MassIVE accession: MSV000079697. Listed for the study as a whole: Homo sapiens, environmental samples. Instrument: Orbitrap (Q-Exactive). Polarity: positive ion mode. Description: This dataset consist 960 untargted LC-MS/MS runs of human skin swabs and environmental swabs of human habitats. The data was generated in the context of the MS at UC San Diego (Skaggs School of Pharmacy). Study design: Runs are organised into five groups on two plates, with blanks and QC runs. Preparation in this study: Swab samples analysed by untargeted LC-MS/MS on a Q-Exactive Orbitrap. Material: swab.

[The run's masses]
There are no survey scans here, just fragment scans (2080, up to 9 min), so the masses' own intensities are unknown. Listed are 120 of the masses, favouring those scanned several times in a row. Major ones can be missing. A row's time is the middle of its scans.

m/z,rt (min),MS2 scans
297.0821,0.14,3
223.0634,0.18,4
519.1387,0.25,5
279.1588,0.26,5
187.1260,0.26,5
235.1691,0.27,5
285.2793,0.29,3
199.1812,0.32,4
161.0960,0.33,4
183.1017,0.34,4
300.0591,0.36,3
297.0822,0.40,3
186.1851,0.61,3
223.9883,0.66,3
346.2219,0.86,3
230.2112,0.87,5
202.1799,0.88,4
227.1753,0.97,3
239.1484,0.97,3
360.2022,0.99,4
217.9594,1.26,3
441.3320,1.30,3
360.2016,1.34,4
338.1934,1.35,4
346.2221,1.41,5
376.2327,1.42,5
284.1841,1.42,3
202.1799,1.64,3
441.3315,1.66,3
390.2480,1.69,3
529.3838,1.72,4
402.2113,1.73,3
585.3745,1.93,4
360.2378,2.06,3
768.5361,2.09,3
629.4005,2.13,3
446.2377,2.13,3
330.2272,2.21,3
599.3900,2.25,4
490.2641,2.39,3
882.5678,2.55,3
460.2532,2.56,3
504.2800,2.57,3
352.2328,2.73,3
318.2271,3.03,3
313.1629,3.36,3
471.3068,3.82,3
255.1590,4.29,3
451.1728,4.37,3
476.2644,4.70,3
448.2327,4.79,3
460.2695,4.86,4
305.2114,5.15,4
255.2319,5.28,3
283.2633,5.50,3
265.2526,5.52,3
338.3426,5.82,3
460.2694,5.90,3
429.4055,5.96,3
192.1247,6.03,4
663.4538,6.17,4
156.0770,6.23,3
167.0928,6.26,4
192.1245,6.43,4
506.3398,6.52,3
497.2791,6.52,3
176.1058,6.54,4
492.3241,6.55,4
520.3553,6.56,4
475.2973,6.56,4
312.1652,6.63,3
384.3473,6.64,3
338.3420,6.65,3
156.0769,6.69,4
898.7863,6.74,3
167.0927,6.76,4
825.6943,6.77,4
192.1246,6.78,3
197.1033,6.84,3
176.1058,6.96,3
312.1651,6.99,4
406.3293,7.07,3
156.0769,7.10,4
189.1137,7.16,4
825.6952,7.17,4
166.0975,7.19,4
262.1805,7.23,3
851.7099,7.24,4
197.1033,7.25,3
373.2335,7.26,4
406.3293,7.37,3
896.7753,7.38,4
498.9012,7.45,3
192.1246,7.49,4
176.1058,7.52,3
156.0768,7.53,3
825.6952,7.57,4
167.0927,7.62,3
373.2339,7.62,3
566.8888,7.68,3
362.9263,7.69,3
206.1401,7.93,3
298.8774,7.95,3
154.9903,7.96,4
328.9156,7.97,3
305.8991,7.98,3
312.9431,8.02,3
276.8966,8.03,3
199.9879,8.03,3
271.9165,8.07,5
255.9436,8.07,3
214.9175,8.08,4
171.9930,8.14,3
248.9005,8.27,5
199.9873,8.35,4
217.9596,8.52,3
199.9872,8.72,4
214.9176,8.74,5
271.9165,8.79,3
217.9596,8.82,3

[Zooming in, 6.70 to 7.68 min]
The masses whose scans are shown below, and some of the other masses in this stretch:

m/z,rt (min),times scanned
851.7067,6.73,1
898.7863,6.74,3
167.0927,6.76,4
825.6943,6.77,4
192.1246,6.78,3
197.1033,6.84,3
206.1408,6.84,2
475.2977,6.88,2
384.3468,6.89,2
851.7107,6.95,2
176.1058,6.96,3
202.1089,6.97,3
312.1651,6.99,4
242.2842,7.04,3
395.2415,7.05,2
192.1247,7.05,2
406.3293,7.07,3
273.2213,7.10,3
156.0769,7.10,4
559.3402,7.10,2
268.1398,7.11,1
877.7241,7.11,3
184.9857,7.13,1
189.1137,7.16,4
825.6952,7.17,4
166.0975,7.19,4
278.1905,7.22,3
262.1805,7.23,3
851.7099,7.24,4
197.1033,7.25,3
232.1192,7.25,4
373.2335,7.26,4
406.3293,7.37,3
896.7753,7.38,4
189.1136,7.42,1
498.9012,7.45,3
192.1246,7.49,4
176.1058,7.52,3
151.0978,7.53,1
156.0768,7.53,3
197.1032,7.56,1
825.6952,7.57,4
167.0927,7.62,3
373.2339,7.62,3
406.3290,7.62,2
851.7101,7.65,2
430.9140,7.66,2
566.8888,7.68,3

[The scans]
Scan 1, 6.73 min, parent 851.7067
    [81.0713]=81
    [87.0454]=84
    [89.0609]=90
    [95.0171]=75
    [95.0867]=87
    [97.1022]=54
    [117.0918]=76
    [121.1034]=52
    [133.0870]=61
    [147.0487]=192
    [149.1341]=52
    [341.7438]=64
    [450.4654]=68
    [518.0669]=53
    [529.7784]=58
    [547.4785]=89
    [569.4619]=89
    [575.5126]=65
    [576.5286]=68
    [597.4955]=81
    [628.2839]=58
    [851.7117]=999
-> Ion formula C53H96NaO6+; adduct and structure open. A better scan would help confirm this.

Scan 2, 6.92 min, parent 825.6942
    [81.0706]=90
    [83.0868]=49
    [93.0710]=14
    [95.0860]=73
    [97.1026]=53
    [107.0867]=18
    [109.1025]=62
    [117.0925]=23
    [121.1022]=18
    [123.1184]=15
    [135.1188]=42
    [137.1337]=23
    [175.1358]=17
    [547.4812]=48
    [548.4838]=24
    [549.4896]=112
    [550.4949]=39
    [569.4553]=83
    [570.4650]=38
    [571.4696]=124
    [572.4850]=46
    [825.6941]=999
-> Best ion formula, uncertain: C51H94NaO6+.
Fragment ions:
  81.0706 C6H9+
  93.0710 C7H9+
  95.0860 C7H11+
  107.0867 C8H11+
  121.1022 C9H13+
  137.1337 C10H17+
  569.4553 C35H62NaO4+
  570.4650 C35H63NaO4+•
  571.4696 C35H64NaO4+
  825.6941 C51H94NaO6+ precursor

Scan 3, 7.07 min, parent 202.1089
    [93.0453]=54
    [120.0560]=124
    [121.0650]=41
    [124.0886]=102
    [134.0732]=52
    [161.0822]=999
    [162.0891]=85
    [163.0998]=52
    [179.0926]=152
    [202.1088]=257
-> Ion formula C10H12N5+; adduct and structure open. A better scan would help confirm this. Confidence 0.98.
Fragment ions:
  93.0453 C5H5N2+
  120.0560 C6H6N3+
  161.0822 C8H9N4+
  202.1088 C10H12N5+ precursor

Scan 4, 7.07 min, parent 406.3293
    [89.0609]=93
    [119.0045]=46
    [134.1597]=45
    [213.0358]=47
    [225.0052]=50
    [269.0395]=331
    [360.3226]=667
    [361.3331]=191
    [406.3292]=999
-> Best ion formula, uncertain: C23H45NNaO3+. A better scan would help confirm this.

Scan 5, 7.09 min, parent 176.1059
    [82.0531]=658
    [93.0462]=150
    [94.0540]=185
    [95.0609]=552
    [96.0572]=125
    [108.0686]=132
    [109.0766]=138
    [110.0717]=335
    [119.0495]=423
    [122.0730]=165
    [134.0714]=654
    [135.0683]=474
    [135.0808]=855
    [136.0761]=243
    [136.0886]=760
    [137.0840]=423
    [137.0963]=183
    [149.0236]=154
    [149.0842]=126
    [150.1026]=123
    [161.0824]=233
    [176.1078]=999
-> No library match. No confident formula. Low-mass fragments fit 136.0761 C8H10NO+, 135.0808 C9H11O+, 134.0714 C7H8N3+, 110.0717 C5H8N3+, 109.0766 C6H9N2+. Commonly read as 136.0761 (tyrosine immonium), 110.0717 (histidine immonium), though other structures fit.

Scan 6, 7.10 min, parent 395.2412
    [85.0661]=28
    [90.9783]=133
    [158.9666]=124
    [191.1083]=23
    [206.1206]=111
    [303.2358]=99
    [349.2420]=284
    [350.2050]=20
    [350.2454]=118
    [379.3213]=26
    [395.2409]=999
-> Best ion formula, uncertain: C20H36NaO6+. A better scan would help confirm this.

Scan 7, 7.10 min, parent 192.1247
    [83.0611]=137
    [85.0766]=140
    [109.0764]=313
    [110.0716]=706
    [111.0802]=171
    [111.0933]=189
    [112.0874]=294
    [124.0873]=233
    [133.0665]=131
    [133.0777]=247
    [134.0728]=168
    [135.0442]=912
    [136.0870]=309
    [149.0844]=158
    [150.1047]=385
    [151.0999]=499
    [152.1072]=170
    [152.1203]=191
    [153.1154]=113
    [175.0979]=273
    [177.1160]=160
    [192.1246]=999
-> Best ion formula, uncertain: C9H14N5+. A better scan would help confirm this.

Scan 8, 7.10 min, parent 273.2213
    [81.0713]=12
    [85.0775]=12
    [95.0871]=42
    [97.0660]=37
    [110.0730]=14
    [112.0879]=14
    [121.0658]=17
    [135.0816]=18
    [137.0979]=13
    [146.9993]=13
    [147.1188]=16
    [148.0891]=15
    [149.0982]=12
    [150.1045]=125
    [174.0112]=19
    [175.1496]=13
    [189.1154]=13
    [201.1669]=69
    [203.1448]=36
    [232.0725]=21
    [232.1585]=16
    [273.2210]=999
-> Best ion formula, uncertain: C19H29O+. A better scan would help confirm this.

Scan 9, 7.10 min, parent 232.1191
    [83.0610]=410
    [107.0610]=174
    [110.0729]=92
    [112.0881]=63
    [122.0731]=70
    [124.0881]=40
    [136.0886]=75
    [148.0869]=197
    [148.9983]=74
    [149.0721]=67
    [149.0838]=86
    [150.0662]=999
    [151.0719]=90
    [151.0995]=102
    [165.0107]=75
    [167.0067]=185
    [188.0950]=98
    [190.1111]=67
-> Best ion formula, uncertain: C11H14N5O+. This ion alone may not settle the call. Confidence 0.80.
Fragment ions:
  83.0610 C4H7N2+
  107.0610 C6H7N2+
  112.0881 C5H10N3+
  124.0881 C6H10N3+
  148.0869 C8H10N3+
  149.0721 C8H9N2O+
  150.0662 C7H8N3O+
  151.0995 C9H13NO+•

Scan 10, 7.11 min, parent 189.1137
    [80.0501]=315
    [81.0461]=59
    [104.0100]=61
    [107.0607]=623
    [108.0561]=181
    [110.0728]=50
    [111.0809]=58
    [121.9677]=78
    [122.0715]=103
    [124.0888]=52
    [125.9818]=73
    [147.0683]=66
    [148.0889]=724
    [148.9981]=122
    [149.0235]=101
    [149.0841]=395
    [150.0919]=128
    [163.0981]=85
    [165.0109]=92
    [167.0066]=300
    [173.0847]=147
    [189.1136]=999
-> Best ion formula, uncertain: C10H13N4+.

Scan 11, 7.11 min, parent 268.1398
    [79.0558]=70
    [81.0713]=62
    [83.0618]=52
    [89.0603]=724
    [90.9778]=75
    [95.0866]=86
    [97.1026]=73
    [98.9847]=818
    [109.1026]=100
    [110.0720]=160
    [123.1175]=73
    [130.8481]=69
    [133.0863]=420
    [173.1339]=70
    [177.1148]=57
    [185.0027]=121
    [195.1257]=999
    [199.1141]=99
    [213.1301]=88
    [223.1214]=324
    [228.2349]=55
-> Best ion formula, uncertain: C10H22NO7+. This spectrum alone may not be enough to confirm it. Much of the strong signal is not assigned to this ion.

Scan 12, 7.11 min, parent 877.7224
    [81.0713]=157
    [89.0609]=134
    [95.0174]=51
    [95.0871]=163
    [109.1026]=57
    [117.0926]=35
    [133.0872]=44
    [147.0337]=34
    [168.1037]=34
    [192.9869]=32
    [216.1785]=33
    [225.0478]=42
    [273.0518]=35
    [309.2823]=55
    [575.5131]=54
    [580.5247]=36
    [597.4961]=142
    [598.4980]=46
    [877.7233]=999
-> Ion formula C55H98NaO6+; adduct and structure open. A better scan would help confirm this.

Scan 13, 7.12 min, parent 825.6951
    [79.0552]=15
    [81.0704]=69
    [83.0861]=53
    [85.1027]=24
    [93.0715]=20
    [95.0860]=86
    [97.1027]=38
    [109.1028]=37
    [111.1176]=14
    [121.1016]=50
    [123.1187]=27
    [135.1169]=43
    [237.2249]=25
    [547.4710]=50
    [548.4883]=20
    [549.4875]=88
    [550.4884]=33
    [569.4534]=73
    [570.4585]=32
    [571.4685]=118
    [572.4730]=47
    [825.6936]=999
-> Best ion formula, uncertain: C51H94NaO6+.
Fragment ions:
  79.0552 C6H7+
  81.0704 C6H9+
  83.0861 C6H11+
  95.0860 C7H11+
  111.1176 C8H15+
  121.1016 C9H13+
  135.1169 C10H15+
  569.4534 C35H62NaO4+
  571.4685 C35H64NaO4+
  825.6936 C51H94NaO6+ precursor

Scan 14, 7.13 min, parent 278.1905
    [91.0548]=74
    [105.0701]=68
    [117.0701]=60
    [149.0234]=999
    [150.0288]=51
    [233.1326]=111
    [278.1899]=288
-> Ion formula C20H24N+; adduct and structure open. Much of the strong signal is not assigned to this ion.

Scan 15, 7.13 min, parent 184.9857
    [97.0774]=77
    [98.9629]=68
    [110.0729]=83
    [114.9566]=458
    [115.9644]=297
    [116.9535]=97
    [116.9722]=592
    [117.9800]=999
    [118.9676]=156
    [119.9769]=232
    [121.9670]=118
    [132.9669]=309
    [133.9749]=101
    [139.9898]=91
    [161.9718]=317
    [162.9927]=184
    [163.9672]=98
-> Likely inorganic or metal-containing ion. Confidence 0.80.

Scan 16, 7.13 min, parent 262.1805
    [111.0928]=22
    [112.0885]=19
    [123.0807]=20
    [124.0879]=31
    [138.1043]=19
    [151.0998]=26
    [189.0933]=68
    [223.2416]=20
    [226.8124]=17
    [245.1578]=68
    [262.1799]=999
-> Best ion formula, uncertain: C16H24NO2+.

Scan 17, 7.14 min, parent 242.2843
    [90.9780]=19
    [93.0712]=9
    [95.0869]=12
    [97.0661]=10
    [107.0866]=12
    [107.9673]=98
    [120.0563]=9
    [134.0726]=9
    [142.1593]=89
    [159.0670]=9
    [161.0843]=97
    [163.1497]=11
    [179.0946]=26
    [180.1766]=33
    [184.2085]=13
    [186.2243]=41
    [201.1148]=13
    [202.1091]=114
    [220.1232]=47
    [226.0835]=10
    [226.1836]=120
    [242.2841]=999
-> Best ion formula, uncertain: C16H36N+.

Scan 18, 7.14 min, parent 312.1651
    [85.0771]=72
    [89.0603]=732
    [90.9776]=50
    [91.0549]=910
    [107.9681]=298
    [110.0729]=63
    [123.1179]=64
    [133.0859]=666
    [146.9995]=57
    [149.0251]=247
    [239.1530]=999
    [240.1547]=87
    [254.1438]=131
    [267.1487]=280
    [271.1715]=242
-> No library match. No confident formula. Low-mass fragments fit 91.0549 C7H7+, 89.0603 C4H9O2+. Commonly read as 91.0549 (benzyl or tropylium), 89.0603 (polyethylene glycol unit), though other structures fit.

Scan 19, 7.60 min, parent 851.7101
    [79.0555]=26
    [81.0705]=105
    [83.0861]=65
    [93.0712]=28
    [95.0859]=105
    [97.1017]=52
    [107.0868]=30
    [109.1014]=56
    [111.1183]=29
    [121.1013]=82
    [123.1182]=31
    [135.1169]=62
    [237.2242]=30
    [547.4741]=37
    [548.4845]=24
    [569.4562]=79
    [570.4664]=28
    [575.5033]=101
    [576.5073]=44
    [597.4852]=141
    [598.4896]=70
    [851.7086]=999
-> Ion C53H96NaO6+, likely [M+Na]+ of C53H96O6; structure open. Confidence 0.96. Class: Glycerolipids.
Fragment ions:
  81.0705 C6H9+
  83.0861 C6H11+
  95.0859 C7H11+
  97.1017 C7H13+
  107.0868 C8H11+
  109.1014 C8H13+
  121.1013 C9H13+
  135.1169 C10H15+
  597.4852 C37H66NaO4+
  851.7086 C53H96NaO6+ precursor

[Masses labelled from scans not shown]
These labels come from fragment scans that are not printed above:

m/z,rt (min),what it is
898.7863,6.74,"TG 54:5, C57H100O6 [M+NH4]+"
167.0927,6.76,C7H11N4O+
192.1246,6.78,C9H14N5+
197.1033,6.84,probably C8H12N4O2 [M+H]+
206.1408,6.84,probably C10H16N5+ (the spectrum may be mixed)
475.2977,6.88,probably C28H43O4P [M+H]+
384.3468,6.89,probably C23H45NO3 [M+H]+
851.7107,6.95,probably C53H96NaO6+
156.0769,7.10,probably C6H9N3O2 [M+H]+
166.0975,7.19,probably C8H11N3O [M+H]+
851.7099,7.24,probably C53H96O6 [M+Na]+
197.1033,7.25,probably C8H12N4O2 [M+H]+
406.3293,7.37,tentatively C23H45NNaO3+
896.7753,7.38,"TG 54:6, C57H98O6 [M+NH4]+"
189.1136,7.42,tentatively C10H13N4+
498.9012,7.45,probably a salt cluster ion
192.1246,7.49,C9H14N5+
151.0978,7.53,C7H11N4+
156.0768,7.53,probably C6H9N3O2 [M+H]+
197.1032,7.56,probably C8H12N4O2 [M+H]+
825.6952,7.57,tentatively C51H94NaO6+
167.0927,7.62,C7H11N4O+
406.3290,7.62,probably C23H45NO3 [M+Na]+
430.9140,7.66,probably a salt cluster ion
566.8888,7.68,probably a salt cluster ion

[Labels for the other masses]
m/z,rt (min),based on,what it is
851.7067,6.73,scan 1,probably C53H96NaO6+
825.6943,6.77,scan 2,tentatively C51H94NaO6+
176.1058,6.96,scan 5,unknown
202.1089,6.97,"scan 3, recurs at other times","probably C10H12N5+ (perhaps background, or a peak's tail)"
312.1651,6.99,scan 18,unknown
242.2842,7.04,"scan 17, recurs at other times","tentatively C16H36N+ (perhaps background, or a peak's tail)"
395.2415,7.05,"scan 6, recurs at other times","tentatively C20H36NaO6+ (perhaps background, or a peak's tail)"
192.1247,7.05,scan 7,tentatively C9H14N5+
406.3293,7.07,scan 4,tentatively C23H45NNaO3+
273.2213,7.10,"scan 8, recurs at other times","tentatively C19H29O+ (perhaps background, or a peak's tail)"
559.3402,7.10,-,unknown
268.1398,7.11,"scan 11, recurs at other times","tentatively C10H22NO7+ (the spectrum may be mixed) (perhaps background, or a peak's tail)"
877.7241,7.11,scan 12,probably C55H98NaO6+
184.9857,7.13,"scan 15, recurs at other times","probably an inorganic or metal-containing ion (perhaps background, or a peak's tail)"
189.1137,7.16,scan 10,tentatively C10H13N4+
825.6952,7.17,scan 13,tentatively C51H94NaO6+
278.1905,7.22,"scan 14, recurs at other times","probably C20H24N+ (the spectrum may be mixed) (perhaps background, or a peak's tail)"
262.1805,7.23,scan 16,tentatively C16H24NO2+
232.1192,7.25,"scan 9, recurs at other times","tentatively C11H14N5O+ (perhaps background, or a peak's tail)"
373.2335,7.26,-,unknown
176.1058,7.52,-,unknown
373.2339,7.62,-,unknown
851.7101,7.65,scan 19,probably C53H96O6 [M+Na]+